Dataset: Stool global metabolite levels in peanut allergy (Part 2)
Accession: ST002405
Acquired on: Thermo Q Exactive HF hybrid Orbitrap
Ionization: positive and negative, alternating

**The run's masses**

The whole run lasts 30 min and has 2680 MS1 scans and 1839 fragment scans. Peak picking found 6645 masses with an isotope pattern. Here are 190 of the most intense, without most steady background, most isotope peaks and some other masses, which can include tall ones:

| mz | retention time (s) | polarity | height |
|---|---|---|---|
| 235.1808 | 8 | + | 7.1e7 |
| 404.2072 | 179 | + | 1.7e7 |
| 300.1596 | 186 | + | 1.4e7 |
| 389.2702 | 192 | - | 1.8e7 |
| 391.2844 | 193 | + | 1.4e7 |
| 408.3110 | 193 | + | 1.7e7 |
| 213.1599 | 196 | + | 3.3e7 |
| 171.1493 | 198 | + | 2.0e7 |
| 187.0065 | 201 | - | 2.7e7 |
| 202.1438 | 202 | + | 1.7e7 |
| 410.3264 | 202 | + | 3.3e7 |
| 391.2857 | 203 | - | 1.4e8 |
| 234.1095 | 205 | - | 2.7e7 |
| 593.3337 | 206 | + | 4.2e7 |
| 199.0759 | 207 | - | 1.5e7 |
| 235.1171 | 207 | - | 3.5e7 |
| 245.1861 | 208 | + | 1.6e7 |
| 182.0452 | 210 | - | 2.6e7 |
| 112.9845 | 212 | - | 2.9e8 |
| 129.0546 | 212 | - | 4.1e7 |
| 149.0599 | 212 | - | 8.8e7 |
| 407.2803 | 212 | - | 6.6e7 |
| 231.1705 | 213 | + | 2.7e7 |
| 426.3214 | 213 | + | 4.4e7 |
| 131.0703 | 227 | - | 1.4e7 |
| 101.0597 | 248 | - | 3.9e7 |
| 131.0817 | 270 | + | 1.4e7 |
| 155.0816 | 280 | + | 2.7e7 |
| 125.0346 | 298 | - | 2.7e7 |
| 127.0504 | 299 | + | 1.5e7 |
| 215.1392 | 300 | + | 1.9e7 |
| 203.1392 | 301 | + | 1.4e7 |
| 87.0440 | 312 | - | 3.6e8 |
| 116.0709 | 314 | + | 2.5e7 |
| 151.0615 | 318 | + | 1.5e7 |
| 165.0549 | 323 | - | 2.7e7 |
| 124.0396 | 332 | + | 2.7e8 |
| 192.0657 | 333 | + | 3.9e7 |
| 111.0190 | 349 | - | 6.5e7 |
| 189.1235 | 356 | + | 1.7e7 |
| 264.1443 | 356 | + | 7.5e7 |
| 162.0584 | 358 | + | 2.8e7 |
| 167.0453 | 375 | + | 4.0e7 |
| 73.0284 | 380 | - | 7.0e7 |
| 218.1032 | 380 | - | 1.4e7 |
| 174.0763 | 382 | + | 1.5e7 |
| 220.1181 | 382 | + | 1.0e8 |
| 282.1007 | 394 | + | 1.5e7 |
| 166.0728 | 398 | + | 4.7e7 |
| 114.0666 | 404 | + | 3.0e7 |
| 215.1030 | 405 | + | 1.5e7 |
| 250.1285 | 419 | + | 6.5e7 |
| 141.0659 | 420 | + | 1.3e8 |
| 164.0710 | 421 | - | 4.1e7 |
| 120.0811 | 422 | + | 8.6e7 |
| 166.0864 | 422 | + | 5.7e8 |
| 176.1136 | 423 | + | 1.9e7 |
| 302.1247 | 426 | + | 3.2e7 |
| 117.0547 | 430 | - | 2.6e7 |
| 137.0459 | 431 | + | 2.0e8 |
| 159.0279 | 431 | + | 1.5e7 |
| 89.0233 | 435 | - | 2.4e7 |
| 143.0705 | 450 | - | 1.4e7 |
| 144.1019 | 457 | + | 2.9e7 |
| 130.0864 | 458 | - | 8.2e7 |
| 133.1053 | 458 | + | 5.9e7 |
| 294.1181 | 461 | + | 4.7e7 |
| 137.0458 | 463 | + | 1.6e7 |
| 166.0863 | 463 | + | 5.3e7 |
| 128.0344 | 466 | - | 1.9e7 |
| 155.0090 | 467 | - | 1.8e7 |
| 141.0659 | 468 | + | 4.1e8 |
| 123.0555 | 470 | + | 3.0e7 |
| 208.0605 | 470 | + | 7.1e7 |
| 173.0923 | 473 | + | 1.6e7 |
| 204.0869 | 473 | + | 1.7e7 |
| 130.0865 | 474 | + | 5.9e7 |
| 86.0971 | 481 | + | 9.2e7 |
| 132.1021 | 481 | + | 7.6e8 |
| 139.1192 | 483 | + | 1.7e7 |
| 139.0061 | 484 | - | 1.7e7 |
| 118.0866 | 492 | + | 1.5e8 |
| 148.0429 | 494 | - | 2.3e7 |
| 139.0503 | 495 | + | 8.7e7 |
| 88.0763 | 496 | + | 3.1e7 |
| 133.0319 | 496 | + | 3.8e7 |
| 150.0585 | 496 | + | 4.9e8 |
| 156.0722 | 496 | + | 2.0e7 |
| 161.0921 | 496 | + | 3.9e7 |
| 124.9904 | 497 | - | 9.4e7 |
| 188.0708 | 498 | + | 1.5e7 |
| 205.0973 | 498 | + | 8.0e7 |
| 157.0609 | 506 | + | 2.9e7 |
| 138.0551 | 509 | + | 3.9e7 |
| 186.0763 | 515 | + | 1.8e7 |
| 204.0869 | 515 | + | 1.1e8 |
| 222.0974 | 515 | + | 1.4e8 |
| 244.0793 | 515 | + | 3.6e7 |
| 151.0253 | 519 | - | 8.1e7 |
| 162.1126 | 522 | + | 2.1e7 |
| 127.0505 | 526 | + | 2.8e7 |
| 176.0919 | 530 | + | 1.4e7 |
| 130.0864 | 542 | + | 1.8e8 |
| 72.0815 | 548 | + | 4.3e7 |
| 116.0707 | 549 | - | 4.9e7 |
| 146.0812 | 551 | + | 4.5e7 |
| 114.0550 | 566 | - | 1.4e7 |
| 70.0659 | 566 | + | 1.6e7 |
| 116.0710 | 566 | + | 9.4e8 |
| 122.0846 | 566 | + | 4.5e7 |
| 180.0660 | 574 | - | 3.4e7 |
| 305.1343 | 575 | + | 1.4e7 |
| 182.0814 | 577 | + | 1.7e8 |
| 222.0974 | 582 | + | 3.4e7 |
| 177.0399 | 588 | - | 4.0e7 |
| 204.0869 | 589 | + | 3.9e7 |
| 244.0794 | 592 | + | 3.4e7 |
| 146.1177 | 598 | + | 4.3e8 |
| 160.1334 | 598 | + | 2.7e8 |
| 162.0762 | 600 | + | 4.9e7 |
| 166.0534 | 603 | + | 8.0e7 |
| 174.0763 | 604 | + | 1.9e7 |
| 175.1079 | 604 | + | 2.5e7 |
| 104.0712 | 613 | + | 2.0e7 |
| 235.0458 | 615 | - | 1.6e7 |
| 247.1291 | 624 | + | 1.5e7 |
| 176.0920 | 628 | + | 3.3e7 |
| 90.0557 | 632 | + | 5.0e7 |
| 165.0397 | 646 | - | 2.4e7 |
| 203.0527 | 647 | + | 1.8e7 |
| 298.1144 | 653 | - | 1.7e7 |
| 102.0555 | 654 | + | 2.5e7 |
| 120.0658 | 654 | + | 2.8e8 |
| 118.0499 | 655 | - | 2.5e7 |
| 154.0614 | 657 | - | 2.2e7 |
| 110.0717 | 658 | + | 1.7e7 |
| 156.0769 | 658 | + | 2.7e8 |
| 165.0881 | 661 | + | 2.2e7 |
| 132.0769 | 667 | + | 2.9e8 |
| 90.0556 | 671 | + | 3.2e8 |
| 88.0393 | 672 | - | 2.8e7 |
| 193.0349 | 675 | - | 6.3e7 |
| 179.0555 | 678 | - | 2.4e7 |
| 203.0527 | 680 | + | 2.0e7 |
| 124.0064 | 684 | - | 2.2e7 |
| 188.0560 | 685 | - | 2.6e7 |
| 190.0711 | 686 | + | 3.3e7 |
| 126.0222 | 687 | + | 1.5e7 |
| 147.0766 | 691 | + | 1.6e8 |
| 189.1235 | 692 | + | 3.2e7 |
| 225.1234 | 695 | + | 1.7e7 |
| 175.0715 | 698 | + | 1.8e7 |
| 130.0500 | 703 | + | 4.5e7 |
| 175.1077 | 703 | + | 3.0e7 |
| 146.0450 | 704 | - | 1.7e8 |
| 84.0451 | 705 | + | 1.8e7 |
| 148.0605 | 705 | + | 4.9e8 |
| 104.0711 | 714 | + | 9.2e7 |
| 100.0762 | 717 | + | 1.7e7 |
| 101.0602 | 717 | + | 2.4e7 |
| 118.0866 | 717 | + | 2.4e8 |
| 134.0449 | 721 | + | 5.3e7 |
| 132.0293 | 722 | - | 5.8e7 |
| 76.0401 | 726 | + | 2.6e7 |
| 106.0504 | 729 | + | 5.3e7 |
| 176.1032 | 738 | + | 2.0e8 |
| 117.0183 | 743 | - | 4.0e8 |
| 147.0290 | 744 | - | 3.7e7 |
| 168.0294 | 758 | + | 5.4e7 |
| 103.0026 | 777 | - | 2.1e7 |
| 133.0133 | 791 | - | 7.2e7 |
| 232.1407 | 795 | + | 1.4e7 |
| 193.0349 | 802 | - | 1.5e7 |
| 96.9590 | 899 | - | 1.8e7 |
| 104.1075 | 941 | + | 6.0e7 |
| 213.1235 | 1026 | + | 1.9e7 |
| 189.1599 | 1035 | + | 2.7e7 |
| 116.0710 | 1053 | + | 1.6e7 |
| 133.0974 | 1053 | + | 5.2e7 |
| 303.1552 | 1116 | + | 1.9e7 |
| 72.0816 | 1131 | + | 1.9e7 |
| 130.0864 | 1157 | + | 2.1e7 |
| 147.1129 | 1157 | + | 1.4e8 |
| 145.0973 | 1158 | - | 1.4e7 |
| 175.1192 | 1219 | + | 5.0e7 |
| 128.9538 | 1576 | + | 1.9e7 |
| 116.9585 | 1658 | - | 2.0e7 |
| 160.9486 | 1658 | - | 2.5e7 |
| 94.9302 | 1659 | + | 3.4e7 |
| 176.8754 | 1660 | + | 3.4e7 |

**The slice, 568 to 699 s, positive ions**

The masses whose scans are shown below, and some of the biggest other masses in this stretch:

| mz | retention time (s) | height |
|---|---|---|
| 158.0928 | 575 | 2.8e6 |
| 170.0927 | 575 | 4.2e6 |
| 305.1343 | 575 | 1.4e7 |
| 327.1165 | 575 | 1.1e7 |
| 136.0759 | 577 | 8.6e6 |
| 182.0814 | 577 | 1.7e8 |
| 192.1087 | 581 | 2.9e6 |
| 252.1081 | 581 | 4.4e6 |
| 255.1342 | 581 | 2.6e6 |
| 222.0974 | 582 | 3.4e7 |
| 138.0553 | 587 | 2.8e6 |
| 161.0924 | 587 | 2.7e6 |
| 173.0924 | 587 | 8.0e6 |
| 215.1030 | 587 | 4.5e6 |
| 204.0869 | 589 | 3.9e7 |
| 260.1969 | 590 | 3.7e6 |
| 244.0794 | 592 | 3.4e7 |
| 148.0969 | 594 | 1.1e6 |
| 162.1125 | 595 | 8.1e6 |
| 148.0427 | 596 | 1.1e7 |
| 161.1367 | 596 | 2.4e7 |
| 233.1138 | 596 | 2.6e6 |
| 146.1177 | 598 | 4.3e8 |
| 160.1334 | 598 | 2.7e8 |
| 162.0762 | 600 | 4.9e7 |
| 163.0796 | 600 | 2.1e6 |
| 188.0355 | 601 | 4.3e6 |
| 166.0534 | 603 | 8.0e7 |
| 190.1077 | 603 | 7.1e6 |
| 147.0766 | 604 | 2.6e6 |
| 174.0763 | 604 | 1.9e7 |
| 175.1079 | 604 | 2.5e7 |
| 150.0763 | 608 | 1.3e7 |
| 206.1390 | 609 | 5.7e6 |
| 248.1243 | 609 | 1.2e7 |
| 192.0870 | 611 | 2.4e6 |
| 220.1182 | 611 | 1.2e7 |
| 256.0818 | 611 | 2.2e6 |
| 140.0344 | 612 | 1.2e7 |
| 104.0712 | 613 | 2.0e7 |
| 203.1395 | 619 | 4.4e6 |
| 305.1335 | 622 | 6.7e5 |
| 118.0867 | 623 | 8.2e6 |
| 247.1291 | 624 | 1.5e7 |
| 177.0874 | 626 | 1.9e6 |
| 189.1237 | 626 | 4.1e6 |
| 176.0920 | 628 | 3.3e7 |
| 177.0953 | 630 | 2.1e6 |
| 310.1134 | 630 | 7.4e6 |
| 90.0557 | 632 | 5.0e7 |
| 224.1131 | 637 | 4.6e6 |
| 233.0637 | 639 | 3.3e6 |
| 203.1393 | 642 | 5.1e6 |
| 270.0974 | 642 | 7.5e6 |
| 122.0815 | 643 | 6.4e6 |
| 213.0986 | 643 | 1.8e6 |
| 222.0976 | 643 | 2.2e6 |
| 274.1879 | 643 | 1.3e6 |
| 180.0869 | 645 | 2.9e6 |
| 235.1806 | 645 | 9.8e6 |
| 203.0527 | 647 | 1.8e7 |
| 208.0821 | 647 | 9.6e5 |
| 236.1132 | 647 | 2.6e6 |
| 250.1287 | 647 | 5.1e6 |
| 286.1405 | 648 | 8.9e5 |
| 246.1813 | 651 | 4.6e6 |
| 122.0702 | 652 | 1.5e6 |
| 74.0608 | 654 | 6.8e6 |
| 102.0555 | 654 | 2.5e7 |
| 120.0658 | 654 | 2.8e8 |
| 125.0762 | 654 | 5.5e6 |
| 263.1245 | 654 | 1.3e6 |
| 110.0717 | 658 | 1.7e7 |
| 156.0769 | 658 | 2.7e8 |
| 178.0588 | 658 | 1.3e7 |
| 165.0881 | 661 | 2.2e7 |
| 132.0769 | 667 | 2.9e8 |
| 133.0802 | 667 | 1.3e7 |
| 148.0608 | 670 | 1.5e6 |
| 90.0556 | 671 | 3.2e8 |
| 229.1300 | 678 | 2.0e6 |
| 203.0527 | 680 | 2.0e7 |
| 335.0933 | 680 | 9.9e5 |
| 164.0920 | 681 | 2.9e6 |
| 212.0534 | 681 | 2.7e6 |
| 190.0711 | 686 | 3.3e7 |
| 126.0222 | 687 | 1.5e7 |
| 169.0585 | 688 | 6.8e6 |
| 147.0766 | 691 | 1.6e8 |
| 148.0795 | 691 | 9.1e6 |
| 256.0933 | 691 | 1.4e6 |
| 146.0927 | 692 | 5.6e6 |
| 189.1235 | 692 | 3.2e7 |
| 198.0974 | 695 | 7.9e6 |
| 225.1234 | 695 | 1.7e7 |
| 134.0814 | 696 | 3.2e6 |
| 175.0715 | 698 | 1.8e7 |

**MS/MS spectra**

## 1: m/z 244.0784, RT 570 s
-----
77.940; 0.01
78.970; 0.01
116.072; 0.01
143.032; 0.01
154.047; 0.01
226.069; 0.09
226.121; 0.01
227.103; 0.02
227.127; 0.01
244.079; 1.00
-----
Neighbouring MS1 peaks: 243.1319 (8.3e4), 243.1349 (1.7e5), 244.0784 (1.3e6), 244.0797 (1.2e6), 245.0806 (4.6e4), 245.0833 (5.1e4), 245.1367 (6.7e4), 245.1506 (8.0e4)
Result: Likely formula C8H15NO6 ([M+Na]+, ion C8H15NNaO6+). Another ion of the same compound would help confirm this. The spectrum may be mixed.
Peak formulas, by exact mass:
- 143.032 C4H8NaO4+
- 154.047 C5H9NNaO3+ loss of C3H6O3
- 226.069 C8H13NNaO5+ loss of H2O
- 244.079 C8H15NNaO6+ precursor

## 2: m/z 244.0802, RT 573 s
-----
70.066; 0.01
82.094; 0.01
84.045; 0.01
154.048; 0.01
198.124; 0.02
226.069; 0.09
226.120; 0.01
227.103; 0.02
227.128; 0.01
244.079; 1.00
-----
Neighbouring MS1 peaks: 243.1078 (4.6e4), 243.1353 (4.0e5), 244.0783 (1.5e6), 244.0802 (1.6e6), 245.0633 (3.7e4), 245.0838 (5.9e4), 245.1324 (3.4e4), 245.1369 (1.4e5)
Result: Likely formula C8H15NO6 ([M+Na]+, ion C8H15NNaO6+). Another ion of the same compound would help confirm this.
Peak formulas, by exact mass:
- 70.066 C4H8N+
- 84.045 C4H6NO+
- 154.048 C5H9NNaO3+ loss of C3H6O3
- 226.069 C8H13NNaO5+ loss of H2O
- 244.079 C8H15NNaO6+ precursor

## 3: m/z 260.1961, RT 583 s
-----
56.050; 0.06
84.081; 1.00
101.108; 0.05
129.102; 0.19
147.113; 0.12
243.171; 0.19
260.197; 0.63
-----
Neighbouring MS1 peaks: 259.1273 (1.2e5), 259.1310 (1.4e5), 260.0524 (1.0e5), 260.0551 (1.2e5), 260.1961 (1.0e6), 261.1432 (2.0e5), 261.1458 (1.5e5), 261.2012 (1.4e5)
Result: Putatively H-Lys-Leu-OH (C12H25N3O3, [M+H]+): CC(C)CC(NC(=O)C(N)CCCCN)C(=O)O Isomers are not excluded. Class: Carboxylic acids and derivatives.
Peak formulas, by exact mass:
- 56.050 C3H6N+
- 84.081 C5H10N+
- 101.108 C5H13N2+
- 129.102 C6H13N2O+
- 147.113 C6H15N2O2+
- 243.171 C12H23N2O3+ loss of NH3
- 260.197 C12H26N3O3+ precursor

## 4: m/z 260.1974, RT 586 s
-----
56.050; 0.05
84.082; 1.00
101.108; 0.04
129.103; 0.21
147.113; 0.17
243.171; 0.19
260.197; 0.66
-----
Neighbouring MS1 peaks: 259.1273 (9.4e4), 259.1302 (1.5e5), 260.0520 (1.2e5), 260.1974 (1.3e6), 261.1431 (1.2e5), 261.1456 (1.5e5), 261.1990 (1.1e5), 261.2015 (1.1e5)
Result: Level 2: H-Lys-Leu-OH | C12H25N3O3 | [M+H]+ | C(=O)(NC(CC(C)C)C(=O)O)C(N)CCCCN Stereochemistry is not determined. Class: Organic acids and derivatives / Carboxylic acids and derivatives.
Peak formulas, by exact mass:
- 56.050 C3H6N+
- 84.082 C5H10N+
- 101.108 C5H13N2+
- 129.103 C6H13N2O+
- 147.113 C6H15N2O2+
- 243.171 C12H23N2O3+ loss of NH3
- 260.197 C12H26N3O3+ precursor

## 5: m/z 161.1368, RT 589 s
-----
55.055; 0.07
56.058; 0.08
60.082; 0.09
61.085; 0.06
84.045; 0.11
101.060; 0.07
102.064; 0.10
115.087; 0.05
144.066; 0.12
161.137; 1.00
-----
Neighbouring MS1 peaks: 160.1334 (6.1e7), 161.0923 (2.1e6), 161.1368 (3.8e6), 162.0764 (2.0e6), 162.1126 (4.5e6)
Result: The ion is C8H18NO2+. What was isolated is the M+1 isotope of that ion.

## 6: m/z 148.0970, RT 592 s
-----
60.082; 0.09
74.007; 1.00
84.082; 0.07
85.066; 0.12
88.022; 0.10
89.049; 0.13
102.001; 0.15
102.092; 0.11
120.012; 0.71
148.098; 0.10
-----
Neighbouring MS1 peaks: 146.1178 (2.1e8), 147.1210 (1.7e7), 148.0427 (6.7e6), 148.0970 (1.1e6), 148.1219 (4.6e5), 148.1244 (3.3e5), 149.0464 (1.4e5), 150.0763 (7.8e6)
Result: The ion is C6H14NO3+. Much of the strong signal is not assigned to this ion. The spectrum may be mixed.

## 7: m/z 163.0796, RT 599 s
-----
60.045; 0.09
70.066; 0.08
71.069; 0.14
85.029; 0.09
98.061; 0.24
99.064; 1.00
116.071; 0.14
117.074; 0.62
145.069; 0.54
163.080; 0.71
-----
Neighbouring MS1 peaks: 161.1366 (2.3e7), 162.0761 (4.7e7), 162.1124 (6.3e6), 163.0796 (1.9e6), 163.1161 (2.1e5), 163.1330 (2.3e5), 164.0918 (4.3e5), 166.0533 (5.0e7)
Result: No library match. No confident formula. Precursor loses H2O to 145.069, CH2O2 to 117.074, CH2O2 + H2O to 99.064.

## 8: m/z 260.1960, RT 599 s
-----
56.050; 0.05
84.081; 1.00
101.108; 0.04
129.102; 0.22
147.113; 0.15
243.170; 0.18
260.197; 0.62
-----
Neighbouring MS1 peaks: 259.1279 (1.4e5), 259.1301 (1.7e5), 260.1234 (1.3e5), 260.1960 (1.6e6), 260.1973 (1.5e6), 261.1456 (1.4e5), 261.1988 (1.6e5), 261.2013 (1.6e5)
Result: C12H25N3O3, seen as [M+H]+. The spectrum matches H-Lys-Leu-OH, CC(C)CC(NC(=O)C(N)CCCCN)C(=O)O (MSI level 2). Isomers are not excluded. Compound class: Carboxylic acids and derivatives.
Peak formulas, by exact mass:
- 56.050 C3H6N+
- 84.081 C5H10N+
- 101.108 C5H13N2+
- 129.102 C6H13N2O+
- 147.113 C6H15N2O2+
- 243.170 C12H23N2O3+ loss of NH3
- 260.197 C12H26N3O3+ precursor

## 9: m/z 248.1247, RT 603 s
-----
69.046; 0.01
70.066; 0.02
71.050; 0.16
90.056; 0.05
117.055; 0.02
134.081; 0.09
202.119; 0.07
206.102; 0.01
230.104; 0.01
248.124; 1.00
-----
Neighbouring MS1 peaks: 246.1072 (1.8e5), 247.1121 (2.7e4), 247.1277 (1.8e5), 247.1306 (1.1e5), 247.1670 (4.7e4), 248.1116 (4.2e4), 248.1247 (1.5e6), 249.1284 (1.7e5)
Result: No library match. Tentative formulas, best first: C9H18N3O5+ 0.63. If right, neutral C9H17N3O5, [M+H]+. Assuming C9H18N3O5+: peaks explained: 206.102 C8H16NO5+, 202.119 C8H16N3O3+, 134.081 C5H12NO3+, 117.055 C5H9O3+, 90.056 C3H8NO2+, 71.050 C4H7O+, 70.066 C4H8N+, 69.046 C3H5N2+. Precursor loses CH2O2 to 202.119.

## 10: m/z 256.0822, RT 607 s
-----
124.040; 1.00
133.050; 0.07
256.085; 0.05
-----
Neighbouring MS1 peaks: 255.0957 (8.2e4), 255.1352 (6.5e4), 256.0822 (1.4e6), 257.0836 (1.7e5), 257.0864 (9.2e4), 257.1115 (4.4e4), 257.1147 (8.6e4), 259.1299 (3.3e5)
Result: Likely ribosylnicotinic acid, O=C([O-])c1ccc[n+](C2OC(CO)C(O)C2O)c1 (C11H14NO6, [M]+). Class: Organooxygen compounds.
Peak formulas, by exact mass:
- 124.040 C6H6NO2+ from *[n+]1cccc(C(=O)[O-])c1
- 133.050 C5H9O4+ from *C1OC(CO)C(O)C1O
- 256.085 C11H14NO6+ precursor
Ranked candidates for C11H13NO6 [M]+:
- ribosylnicotinic acid, O=C([O-])c1ccc[n+](C2OC(CO)C(O)C2O)c1 0.83
- none of these 0.17

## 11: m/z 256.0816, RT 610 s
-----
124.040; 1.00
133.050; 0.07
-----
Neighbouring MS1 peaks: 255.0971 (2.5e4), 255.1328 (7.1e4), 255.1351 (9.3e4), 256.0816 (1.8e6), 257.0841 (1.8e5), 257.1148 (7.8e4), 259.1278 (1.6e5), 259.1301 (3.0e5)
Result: Likely ribosylnicotinic acid, O=C([O-])c1ccc[n+](C2OC(CO)C(O)C2O)c1 (C11H14NO6, [M]+). Class: Organooxygen compounds.
Peak formulas, by exact mass:
- 124.040 C6H6NO2+ from *[n+]1cccc(C(=O)[O-])c1
- 133.050 C5H9O4+ from *C1OC(CO)C(O)C1O
Ranked candidates for C11H13NO6 [M]+:
- ribosylnicotinic acid, O=C([O-])c1ccc[n+](C2OC(CO)C(O)C2O)c1 0.83
- none of these 0.17

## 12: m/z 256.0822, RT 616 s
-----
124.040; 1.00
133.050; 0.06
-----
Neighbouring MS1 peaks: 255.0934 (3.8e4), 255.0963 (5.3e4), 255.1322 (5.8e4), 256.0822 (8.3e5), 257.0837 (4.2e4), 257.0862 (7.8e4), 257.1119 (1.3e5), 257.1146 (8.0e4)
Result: Likely ribosylnicotinic acid, O=C([O-])c1ccc[n+](C2OC(CO)C(O)C2O)c1 (C11H14NO6, [M]+). Class: Organooxygen compounds.
Peak formulas, by exact mass:
- 124.040 C6H6NO2+ from *[n+]1cccc(C(=O)[O-])c1
- 133.050 C5H9O4+ from *C1OC(CO)C(O)C1O
Ranked candidates for C11H13NO6 [M]+:
- ribosylnicotinic acid, O=C([O-])c1ccc[n+](C2OC(CO)C(O)C2O)c1 0.83
- none of these 0.17

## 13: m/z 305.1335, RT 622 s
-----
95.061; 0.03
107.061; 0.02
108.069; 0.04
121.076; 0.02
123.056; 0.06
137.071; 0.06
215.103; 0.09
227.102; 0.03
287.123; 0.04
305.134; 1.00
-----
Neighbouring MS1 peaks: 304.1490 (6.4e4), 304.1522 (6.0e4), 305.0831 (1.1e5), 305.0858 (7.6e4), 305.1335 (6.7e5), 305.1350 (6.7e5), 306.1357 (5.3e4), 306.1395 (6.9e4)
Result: Tentative composition C12H21N2O7+. Class: Diazines. The spectrum may be mixed.
Peak formulas, by exact mass:
- 95.061 C5H7N2+
- 107.061 C6H7N2+
- 108.069 C6H8N2+•
- 121.076 C7H9N2+
- 123.056 C6H7N2O+
- 137.071 C7H9N2O+
- 215.103 C9H15N2O4+ loss of C3H6O3
- 227.102 C10H15N2O4+ loss of C2H6O3
- 287.123 C12H19N2O6+ loss of H2O
- 305.134 C12H21N2O7+ precursor
Ranked candidates for C12H20N2O7 [M+H]+:
- Deoxyfructosazine, OCC(O)C(O)Cc1cnc(C(O)C(O)C(O)CO)cn1 0.22
- OCC(O)C(O)Cc1cncc(C(O)C(O)C(O)CO)n1 0.20
- none of these 0.58

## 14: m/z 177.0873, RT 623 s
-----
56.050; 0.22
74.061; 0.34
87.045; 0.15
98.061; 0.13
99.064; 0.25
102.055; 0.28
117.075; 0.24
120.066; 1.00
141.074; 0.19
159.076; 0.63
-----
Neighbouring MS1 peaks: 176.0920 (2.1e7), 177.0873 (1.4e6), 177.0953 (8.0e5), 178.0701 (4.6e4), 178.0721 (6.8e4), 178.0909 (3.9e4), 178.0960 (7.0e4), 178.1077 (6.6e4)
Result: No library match. No confident formula. Precursor loses C2H5NO2 to 102.055. Low-mass fragments fit 120.066 C4H10NO3+, 102.055 C4H8NO2+, 98.061 C5H8NO+.

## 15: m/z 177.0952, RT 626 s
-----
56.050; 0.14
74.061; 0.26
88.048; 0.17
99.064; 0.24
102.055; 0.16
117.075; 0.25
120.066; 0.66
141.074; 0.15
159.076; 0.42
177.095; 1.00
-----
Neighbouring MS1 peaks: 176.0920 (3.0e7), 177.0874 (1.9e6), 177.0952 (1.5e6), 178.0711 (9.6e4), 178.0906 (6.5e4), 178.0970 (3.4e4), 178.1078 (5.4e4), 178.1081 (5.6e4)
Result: [M+H]+ of C7H13NO4; best candidate, uncertain: Spermidic acid, O=C(O)CCCNCCC(=O)O. Class: Carboxylic acids and derivatives. What was isolated is the M+1 isotope of that ion. The spectrum may be mixed.

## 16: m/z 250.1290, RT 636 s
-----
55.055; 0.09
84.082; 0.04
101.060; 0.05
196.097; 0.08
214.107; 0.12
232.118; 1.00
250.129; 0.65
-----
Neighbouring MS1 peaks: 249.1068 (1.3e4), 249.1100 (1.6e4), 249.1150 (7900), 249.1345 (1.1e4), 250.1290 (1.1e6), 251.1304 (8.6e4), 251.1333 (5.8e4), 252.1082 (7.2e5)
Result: Likely formula C10H19NO6 ([M+H]+, ion C10H20NO6+).
Peak formulas, by exact mass:
- 55.055 C4H7+
- 84.082 C5H10N+
- 101.060 C5H9O2+
- 196.097 C10H14NO3+ loss of 3 H2O
- 214.107 C10H16NO4+ loss of 2 H2O
- 232.118 C10H18NO5+ loss of H2O
- 250.129 C10H20NO6+ precursor
Ranked candidates for C10H19NO6 [M+H]+:
- O=C(O)CCCCNCC1(O)OCC(O)C1O 0.22
- O=C(O)CCCCNCC(=O)C(O)C(O)CO (in silico) 0.07
- none of these 0.71

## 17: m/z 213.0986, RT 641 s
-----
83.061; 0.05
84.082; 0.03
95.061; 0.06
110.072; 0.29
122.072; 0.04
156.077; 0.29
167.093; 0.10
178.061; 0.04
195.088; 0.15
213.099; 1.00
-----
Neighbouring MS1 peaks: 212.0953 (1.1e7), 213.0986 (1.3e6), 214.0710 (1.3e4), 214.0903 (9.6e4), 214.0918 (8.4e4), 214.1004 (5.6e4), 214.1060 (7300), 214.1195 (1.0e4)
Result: [M+H]+ of C8H12N4O3; probably Gly-his, NCC(=O)NC(Cc1cnc[nH]1)C(=O)O or a near isomer. Class: Carboxylic acids and derivatives.
Peak formulas, by exact mass:
- 83.061 C4H7N2+
- 84.082 C5H10N+
- 95.061 C5H7N2+
- 110.072 C5H8N3+
- 122.072 C6H8N3+ loss of C2H5NO3
- 156.077 C6H10N3O2+ loss of C2H3NO
- 167.093 C7H11N4O+ loss of CH2O2
- 178.061 C8H8N3O2+ loss of H2O + NH3
- 195.088 C8H11N4O2+ loss of H2O
- 213.099 C8H13N4O3+ precursor

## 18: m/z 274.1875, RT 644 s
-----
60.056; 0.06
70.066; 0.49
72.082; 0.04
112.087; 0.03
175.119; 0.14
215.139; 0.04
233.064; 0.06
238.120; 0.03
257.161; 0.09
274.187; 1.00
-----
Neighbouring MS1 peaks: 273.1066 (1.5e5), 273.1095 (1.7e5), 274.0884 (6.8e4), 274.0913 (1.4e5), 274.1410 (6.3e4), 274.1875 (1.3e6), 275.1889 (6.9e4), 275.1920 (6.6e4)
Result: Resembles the [M+H]+ spectrum of 2-(2-amino-5-carbamimidamidopentanamido)-3-methylpentanoic acid (CCC(C)C(NC(=O)C(N)CCCN=C(N)N)C(=O)O, m/z 288.2030); the precursor differs by -CH2. So [M+H]+ of C11H23N5O3. Treat the relationship as a lead only.
Peak formulas, by exact mass:
- 70.066 C4H8N+
- 72.082 C4H10N+
- 112.087 C5H10N3+
- 175.119 C6H15N4O2+ loss of C5H9NO
- 215.139 C10H19N2O3+ loss of CH5N3
- 257.161 C11H21N4O3+ loss of NH3
- 274.187 C11H24N5O3+ precursor

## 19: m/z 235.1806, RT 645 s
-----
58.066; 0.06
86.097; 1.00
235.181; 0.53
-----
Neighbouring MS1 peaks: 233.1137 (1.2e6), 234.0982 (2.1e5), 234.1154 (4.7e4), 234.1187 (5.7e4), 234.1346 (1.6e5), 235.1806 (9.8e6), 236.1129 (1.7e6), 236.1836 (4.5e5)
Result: Likely formula C14H22N2O ([M+H]+, ion C14H23N2O+).
Peak formulas, by exact mass:
- 58.066 C3H8N+
- 86.097 C5H12N+
- 235.181 C14H23N2O+ precursor

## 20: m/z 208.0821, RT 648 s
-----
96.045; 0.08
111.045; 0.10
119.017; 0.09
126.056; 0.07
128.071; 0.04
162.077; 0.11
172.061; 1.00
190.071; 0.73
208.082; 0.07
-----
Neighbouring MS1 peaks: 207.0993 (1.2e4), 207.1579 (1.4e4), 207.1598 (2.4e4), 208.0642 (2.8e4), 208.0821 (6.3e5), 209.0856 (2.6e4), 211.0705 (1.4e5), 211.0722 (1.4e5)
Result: Likely formula C7H13NO6 ([M+H]+, ion C7H14NO6+). Class: Carboxylic acids and derivatives.
Peak formulas, by exact mass:
- 96.045 C5H6NO+
- 111.045 C6H7O2+
- 126.056 C6H8NO2+
- 128.071 C6H10NO2+ loss of CH4O4
- 162.077 C6H12NO4+ loss of CH2O2
- 172.061 C7H10NO4+ loss of 2 H2O
- 190.071 C7H12NO5+ loss of H2O
- 208.082 C7H14NO6+ precursor

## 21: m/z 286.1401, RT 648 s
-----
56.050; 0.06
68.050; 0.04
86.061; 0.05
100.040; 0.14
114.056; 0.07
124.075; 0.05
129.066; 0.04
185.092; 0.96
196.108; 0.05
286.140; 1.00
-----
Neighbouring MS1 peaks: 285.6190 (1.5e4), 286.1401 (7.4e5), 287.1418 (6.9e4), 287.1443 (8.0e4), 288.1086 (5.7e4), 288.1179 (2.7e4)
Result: The ion is C12H20N3O5+. Class: Carboxylic acids and derivatives.
Peak formulas, by exact mass:
- 56.050 C3H6N+
- 68.050 C4H6N+
- 86.061 C4H8NO+
- 100.040 C4H6NO2+
- 114.056 C5H8NO2+
- 124.075 C7H10NO+
- 129.066 C5H9N2O2+
- 185.092 C8H13N2O3+
- 196.108 C9H14N3O2+ loss of C3H6O3
- 286.140 C12H20N3O5+ precursor

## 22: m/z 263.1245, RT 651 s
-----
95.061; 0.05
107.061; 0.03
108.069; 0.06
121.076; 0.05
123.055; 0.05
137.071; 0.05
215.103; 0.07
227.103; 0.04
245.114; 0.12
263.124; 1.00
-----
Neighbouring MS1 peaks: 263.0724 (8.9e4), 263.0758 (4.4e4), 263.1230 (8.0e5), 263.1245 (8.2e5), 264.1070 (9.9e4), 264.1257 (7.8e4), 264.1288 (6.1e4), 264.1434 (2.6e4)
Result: The ion is C10H19N2O6+. Another ion of the same compound would help confirm this.
Peak formulas, by exact mass:
- 95.061 C5H7N2+
- 107.061 C6H7N2+
- 108.069 C6H8N2+•
- 121.076 C7H9N2+
- 123.055 C6H7N2O+
- 137.071 C7H9N2O+
- 215.103 C9H15N2O4+ loss of CH4O2
- 227.103 C10H15N2O4+ loss of 2 H2O
- 245.114 C10H17N2O5+ loss of H2O
- 263.124 C10H19N2O6+ precursor

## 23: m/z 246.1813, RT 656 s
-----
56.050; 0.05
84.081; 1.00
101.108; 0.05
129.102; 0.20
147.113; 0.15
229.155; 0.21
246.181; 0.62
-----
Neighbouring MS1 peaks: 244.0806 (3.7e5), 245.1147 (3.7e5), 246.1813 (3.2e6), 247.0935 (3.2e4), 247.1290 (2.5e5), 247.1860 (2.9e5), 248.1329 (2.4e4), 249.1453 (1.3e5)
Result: Likely formula C11H23N3O3 ([M+H]+, ion C11H24N3O3+). Class: Carboxylic acids and derivatives.
Peak formulas, by exact mass:
- 56.050 C3H6N+
- 84.081 C5H10N+
- 101.108 C5H13N2+
- 129.102 C6H13N2O+
- 147.113 C6H15N2O2+ loss of C5H9NO
- 229.155 C11H21N2O3+ loss of NH3
- 246.181 C11H24N3O3+ precursor

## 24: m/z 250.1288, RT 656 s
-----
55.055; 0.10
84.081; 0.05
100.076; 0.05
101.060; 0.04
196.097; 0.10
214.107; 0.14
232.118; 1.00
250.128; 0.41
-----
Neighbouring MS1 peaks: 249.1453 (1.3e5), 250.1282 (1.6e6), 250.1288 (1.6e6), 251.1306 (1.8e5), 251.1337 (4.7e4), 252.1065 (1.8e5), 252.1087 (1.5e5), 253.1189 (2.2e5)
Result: Likely formula C10H19NO6 ([M+H]+, ion C10H20NO6+).
Peak formulas, by exact mass:
- 55.055 C4H7+
- 84.081 C5H10N+
- 100.076 C5H10NO+
- 101.060 C5H9O2+
- 196.097 C10H14NO3+ loss of 3 H2O
- 214.107 C10H16NO4+ loss of 2 H2O
- 232.118 C10H18NO5+ loss of H2O
- 250.128 C10H20NO6+ precursor
Ranked candidates for C10H19NO6 [M+H]+:
- O=C(O)CCCCNCC1(O)OCC(O)C1O 0.22
- O=C(O)CCCCNCC(=O)C(O)C(O)CO (in silico) 0.07
- none of these 0.71

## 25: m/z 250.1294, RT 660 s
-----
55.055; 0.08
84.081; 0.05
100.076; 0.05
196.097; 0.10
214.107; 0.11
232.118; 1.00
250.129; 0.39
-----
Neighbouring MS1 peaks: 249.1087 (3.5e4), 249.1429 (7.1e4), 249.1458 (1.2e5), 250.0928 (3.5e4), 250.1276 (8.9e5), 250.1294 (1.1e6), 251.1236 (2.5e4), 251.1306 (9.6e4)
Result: Likely formula C10H19NO6 ([M+H]+, ion C10H20NO6+).
Peak formulas, by exact mass:
- 55.055 C4H7+
- 84.081 C5H10N+
- 100.076 C5H10NO+
- 196.097 C10H14NO3+ loss of 3 H2O
- 214.107 C10H16NO4+ loss of 2 H2O
- 232.118 C10H18NO5+ loss of H2O
- 250.129 C10H20NO6+ precursor
Ranked candidates for C10H19NO6 [M+H]+:
- O=C(O)CCCCNCC1(O)OCC(O)C1O 0.22
- O=C(O)CCCCNCC(=O)C(O)C(O)CO (in silico) 0.07
- none of these 0.71

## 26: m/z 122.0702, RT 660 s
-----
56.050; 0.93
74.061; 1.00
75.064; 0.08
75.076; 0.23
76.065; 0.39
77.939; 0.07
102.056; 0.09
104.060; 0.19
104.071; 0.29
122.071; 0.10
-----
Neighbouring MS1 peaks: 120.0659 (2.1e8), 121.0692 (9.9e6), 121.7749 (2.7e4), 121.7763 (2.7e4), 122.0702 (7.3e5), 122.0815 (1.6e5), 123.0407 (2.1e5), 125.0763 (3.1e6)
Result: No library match. No confident formula. Precursor loses H2O to 104.060, CH2O2 to 76.065.

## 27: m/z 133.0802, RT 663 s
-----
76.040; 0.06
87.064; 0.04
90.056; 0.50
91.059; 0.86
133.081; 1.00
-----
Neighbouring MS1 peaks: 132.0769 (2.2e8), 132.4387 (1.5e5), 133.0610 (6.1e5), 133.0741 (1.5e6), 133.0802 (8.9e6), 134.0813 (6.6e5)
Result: The ion is C4H10N3O2+. What was isolated is the M+1 isotope of that ion.

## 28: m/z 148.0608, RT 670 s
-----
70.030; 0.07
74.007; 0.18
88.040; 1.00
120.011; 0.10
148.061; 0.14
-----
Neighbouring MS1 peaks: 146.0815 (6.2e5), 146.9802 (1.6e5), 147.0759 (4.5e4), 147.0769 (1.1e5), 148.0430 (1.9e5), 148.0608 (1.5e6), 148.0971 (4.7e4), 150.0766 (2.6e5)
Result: Tentative composition C5H10NO4+. May be an in-source fragment.
Peak formulas, by exact mass:
- 70.030 C3H4NO+ loss of C2H6O3
- 88.040 C3H6NO2+ loss of C2H4O2
- 148.061 C5H10NO4+ precursor

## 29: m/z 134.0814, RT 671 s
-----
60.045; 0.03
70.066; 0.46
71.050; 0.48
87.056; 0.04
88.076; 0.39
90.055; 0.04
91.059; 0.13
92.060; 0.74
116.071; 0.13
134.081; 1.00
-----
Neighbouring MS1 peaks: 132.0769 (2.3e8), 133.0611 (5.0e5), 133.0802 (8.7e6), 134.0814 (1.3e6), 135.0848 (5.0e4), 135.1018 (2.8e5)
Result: Likely formula C5H11NO3 ([M+H]+, ion C5H12NO3+). Class: Carboxylic acids and derivatives.
Peak formulas, by exact mass:
- 60.045 C2H6NO+ loss of C3H6O2
- 70.066 C4H8N+ loss of CH2O2 + H2O
- 71.050 C4H7O+ loss of CH5NO2
- 88.076 C4H10NO+ loss of CH2O2
- 90.055 C3H8NO2+ loss of C2H4O
- 116.071 C5H10NO2+ loss of H2O
- 134.081 C5H12NO3+ precursor
Ranked candidates for C5H11NO3 [M+H]+:
- 2-amino-4-hydroxypentanoic acid, CC(O)CC(N)C(=O)O 0.20
- 2-Amino-4-hydroxy-3-methylbutanoic acid, CC(CO)C(N)C(=O)O 0.05
- CCC(O)C(N)C(=O)O 0.04
- none of these 0.71

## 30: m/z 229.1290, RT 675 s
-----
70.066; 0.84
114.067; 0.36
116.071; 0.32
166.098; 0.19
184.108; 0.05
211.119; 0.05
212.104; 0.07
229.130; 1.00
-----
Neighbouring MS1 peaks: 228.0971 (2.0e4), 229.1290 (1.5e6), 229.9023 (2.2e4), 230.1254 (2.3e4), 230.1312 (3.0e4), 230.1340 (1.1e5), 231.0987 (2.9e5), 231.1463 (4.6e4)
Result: Likely CC1NC(=NCCCC(N)C(=O)O)N=C1O (C9H16N4O3, [M+H]+). Class: Carboxylic acids and derivatives.
Peak formulas, by exact mass:
- 70.066 C4H8N+
- 114.067 C4H8N3O+ from *N=C1N=C(O)C(C)N1
- 116.071 C5H10NO2+ from *CCCC(N)C(=O)O
- 166.098 C8H12N3O+ loss of CH5NO2
- 184.108 C8H14N3O2+ loss of CH3NO
- 211.119 C9H15N4O2+ loss of H2O
- 212.104 C9H14N3O3+ loss of NH3
- 229.130 C9H17N4O3+ precursor
Ranked candidates for C9H16N4O3 [M+H]+:
- CC1NC(=NCCCC(N)C(=O)O)N=C1O 0.89
- none of these 0.11

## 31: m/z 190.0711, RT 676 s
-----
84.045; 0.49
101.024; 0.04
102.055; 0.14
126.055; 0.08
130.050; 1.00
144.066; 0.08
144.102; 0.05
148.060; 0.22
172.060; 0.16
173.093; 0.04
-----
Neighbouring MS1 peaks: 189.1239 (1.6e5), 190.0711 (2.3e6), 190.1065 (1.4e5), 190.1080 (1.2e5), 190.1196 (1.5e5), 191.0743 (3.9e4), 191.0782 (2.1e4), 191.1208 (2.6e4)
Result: [M+H]+, C7H11NO5, CC(=O)NC(CCC(=O)O)C(=O)O, N-acetyl-dl-glutamic acid [level 2]. Compound class: Organic acids and derivatives / Carboxylic acids and derivatives.
Peak formulas, by exact mass:
- 84.045 C4H6NO+
- 102.055 C4H8NO2+ loss of C3H4O3
- 126.055 C6H8NO2+ loss of CH2O2 + H2O
- 130.050 C5H8NO3+ from *CC(NC(C)=O)C(=O)O
- 144.066 C6H10NO3+ loss of CH2O2
- 148.060 C5H10NO4+ loss of C2H2O
- 172.060 C7H10NO4+ loss of H2O

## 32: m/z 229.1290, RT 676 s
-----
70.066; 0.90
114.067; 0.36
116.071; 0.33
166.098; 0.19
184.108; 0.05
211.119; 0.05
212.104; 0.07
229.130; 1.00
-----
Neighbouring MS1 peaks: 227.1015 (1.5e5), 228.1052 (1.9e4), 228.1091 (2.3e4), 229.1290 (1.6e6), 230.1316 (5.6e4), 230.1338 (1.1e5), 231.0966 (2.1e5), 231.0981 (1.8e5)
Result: Putatively N(delta)-(5-Methyl-4-oxo-2-imidazolin-2-yl)ornithine (C9H16N4O3, [M+H]+): CC1N=C(NCCCC(N)C(=O)O)NC1=O Alternative with the same formula: Cc1[nH]c(NCCCC(N)C(=O)O)nc1O. Class: Organic acids and derivatives > Carboxylic acids and derivatives.
Peak formulas, by exact mass:
- 70.066 C4H8N+
- 114.067 C4H8N3O+
- 116.071 C5H10NO2+
- 166.098 C8H12N3O+ loss of CH5NO2
- 184.108 C8H14N3O2+ loss of CH3NO
- 211.119 C9H15N4O2+ loss of H2O
- 212.104 C9H14N3O3+ loss of NH3
- 229.130 C9H17N4O3+ precursor

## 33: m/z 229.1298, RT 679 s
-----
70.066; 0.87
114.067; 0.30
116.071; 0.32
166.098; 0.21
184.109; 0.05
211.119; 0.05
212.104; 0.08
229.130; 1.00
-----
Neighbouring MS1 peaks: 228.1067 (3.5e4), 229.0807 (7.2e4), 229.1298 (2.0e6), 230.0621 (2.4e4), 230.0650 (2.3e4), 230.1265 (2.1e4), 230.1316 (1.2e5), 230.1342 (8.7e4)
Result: Likely CC1NC(=NCCCC(N)C(=O)O)N=C1O (C9H16N4O3, [M+H]+). Class: Carboxylic acids and derivatives.
Peak formulas, by exact mass:
- 70.066 C4H8N+
- 114.067 C4H8N3O+ from *N=C1N=C(O)C(C)N1
- 116.071 C5H10NO2+ from *CCCC(N)C(=O)O
- 166.098 C8H12N3O+ loss of CH5NO2
- 211.119 C9H15N4O2+ loss of H2O
- 212.104 C9H14N3O3+ loss of NH3
- 229.130 C9H17N4O3+ precursor
Ranked candidates for C9H16N4O3 [M+H]+:
- CC1NC(=NCCCC(N)C(=O)O)N=C1O 0.89
- none of these 0.11

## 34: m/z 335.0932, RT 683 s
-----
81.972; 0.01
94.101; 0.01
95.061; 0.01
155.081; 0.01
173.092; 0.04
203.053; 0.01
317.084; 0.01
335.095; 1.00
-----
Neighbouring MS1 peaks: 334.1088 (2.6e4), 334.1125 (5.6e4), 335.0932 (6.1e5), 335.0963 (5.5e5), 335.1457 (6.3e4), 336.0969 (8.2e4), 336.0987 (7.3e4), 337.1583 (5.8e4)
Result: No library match. No confident formula. Low-mass fragments fit 95.061 C5H7N2+. The spectrum may be mixed.

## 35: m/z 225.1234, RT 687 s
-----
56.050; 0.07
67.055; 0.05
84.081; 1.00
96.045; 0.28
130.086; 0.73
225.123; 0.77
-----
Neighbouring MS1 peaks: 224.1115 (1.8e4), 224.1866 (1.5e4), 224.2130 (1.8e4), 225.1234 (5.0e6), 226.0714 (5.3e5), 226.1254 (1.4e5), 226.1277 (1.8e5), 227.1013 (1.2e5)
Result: The ion is C11H17N2O3+. Class: Carboxylic acids and derivatives.
Peak formulas, by exact mass:
- 56.050 C3H6N+
- 67.055 C5H7+
- 84.081 C5H10N+
- 96.045 C5H6NO+
- 130.086 C6H12NO2+ loss of C5H5NO
- 225.123 C11H17N2O3+ precursor

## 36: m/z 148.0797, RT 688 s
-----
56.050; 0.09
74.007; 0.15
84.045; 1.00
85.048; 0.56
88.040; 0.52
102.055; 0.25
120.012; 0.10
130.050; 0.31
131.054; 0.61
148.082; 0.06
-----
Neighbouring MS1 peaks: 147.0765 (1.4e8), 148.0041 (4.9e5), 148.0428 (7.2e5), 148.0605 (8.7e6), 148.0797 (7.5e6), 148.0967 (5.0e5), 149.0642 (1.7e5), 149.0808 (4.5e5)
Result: Likely Glutamine, NC(=O)CCC(N)C(=O)O (C5H10N2O3, [M+H]+). Class: Carboxylic acids and derivatives. What was isolated is the M+1 isotope of that ion. The spectrum may be mixed.

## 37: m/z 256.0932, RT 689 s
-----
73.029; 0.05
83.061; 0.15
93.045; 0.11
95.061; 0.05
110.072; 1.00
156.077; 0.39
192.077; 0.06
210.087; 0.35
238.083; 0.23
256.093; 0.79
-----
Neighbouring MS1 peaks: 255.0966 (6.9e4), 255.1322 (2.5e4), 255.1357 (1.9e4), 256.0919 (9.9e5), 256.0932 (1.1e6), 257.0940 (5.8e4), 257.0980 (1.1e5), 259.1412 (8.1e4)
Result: Level 3: related to the [M+H]+ ion of N-Acetylhistidine, CC(=O)NC(Cc1cnc[nH]1)C(=O)O, with +C2H2O2 (+58.0055 Da). So [M+H]+ of C10H13N3O5.
Peak formulas, by exact mass:
- 83.061 C4H7N2+
- 93.045 C5H5N2+
- 95.061 C5H7N2+
- 110.072 C5H8N3+
- 156.077 C6H10N3O2+
- 192.077 C9H10N3O2+ loss of CH2O2 + H2O
- 210.087 C9H12N3O3+ loss of CH2O2
- 238.083 C10H12N3O4+ loss of H2O
- 256.093 C10H14N3O5+ precursor

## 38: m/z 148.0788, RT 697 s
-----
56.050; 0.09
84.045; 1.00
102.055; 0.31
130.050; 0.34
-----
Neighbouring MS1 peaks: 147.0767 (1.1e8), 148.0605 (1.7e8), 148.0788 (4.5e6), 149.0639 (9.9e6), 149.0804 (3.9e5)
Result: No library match. No confident formula. The spectrum may be mixed.

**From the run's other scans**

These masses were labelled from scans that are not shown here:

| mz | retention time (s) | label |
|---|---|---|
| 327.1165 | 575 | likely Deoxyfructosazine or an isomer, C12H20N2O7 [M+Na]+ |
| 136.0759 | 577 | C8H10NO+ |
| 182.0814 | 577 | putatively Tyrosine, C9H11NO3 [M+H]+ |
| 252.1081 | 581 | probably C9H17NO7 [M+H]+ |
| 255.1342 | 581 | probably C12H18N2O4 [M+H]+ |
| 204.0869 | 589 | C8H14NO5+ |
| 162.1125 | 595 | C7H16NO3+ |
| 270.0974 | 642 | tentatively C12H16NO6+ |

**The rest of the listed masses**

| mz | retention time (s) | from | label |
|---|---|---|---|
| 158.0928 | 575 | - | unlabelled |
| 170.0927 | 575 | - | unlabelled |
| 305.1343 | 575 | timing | probably [M+H]+ of the molecule that gives 327.1165 (likely Deoxyfructosazine or an isomer) |
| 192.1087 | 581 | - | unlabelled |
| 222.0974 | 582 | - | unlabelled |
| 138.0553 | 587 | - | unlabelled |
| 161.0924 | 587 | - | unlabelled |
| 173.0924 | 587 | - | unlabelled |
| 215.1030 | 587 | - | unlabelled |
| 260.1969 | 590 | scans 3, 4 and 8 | putatively H-Lys-Leu-OH or an isomer, C12H25N3O3 [M+H]+ |
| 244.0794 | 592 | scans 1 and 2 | probably C8H15NO6 [M+Na]+ (the spectrum may be mixed) |
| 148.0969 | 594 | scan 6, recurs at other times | probably C6H14NO3+ (the spectrum may be mixed) (perhaps background, or a peak's tail) |
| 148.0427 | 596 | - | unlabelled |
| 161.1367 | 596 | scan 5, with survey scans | probably an isotope peak of 160.1334 |
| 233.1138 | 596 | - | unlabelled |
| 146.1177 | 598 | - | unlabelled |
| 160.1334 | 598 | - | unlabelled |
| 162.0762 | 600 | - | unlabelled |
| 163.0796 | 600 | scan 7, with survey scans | probably an isotope peak of 162.0762 |
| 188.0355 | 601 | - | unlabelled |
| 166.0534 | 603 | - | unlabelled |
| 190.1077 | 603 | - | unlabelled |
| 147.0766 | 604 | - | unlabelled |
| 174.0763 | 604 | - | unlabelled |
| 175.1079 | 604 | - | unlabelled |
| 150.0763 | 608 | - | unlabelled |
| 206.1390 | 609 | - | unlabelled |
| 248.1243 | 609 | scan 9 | unlabelled |
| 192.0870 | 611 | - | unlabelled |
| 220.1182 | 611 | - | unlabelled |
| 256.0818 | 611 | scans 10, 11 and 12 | likely ribosylnicotinic acid, C11H14NO6 [M]+ |
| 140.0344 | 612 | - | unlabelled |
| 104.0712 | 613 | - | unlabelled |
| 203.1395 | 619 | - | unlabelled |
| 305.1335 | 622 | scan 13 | tentatively C12H21N2O7+ (the spectrum may be mixed) |
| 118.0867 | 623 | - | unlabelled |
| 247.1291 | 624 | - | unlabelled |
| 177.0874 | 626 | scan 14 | unlabelled |
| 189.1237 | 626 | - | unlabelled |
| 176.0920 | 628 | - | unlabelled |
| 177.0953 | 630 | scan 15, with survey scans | probably an isotope peak of 176.0920 |
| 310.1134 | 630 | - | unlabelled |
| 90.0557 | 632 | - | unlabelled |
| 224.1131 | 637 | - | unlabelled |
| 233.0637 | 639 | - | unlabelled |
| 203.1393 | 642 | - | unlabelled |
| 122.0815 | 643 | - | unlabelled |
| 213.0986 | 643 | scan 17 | likely Gly-his or an isomer, C8H12N4O3 [M+H]+ |
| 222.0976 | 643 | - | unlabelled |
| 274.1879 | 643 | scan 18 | probably C11H23N5O3 [M+H]+ |
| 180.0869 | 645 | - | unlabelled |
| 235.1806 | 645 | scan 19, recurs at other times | probably C14H22N2O [M+H]+ (perhaps background, or a peak's tail) |
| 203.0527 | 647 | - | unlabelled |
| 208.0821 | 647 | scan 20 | probably C7H13NO6 [M+H]+ |
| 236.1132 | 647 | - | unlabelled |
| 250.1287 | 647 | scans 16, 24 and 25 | probably C10H19NO6 [M+H]+ |
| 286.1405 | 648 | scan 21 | C12H20N3O5+ |
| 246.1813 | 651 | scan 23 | probably C11H23N3O3 [M+H]+ |
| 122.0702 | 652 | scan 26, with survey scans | probably an isotope peak of 120.0658 |
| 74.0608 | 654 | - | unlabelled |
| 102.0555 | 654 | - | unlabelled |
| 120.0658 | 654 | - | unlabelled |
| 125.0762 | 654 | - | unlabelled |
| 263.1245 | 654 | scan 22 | probably C10H19N2O6+ |
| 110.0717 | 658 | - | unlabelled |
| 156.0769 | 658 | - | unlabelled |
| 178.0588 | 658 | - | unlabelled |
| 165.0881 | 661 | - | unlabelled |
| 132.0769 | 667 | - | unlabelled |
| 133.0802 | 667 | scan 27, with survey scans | probably an isotope peak of 132.0769 |
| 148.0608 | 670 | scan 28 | tentatively C5H10NO4+ |
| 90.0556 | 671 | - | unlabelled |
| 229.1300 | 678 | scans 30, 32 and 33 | likely CC1NC(=NCCCC(N)C(=O)O)N=C1O, C9H16N4O3 [M+H]+ |
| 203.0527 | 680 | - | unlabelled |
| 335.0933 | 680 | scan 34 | unlabelled |
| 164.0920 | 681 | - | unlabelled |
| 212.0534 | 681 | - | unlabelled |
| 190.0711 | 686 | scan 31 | putatively N-acetyl-dl-glutamic acid, C7H11NO5 [M+H]+ |
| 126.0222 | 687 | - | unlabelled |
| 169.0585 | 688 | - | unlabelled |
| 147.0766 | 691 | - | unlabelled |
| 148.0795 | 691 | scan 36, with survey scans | probably an isotope peak of 147.0766 |
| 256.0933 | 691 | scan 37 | probably C10H13N3O5 [M+H]+ |
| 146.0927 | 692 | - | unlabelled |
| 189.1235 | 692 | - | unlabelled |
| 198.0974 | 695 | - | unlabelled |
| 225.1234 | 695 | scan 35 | C11H17N2O3+ |
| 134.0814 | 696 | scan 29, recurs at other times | probably C5H11NO3 [M+H]+ (perhaps background, or a peak's tail) |
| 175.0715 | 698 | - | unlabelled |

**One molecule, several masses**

- At 575 s, 2 masses probably come from one molecule, likely Deoxyfructosazine or an isomer (C12H20N2O7): 327.1165 [M+Na]+ and 305.1343 [M+H]+.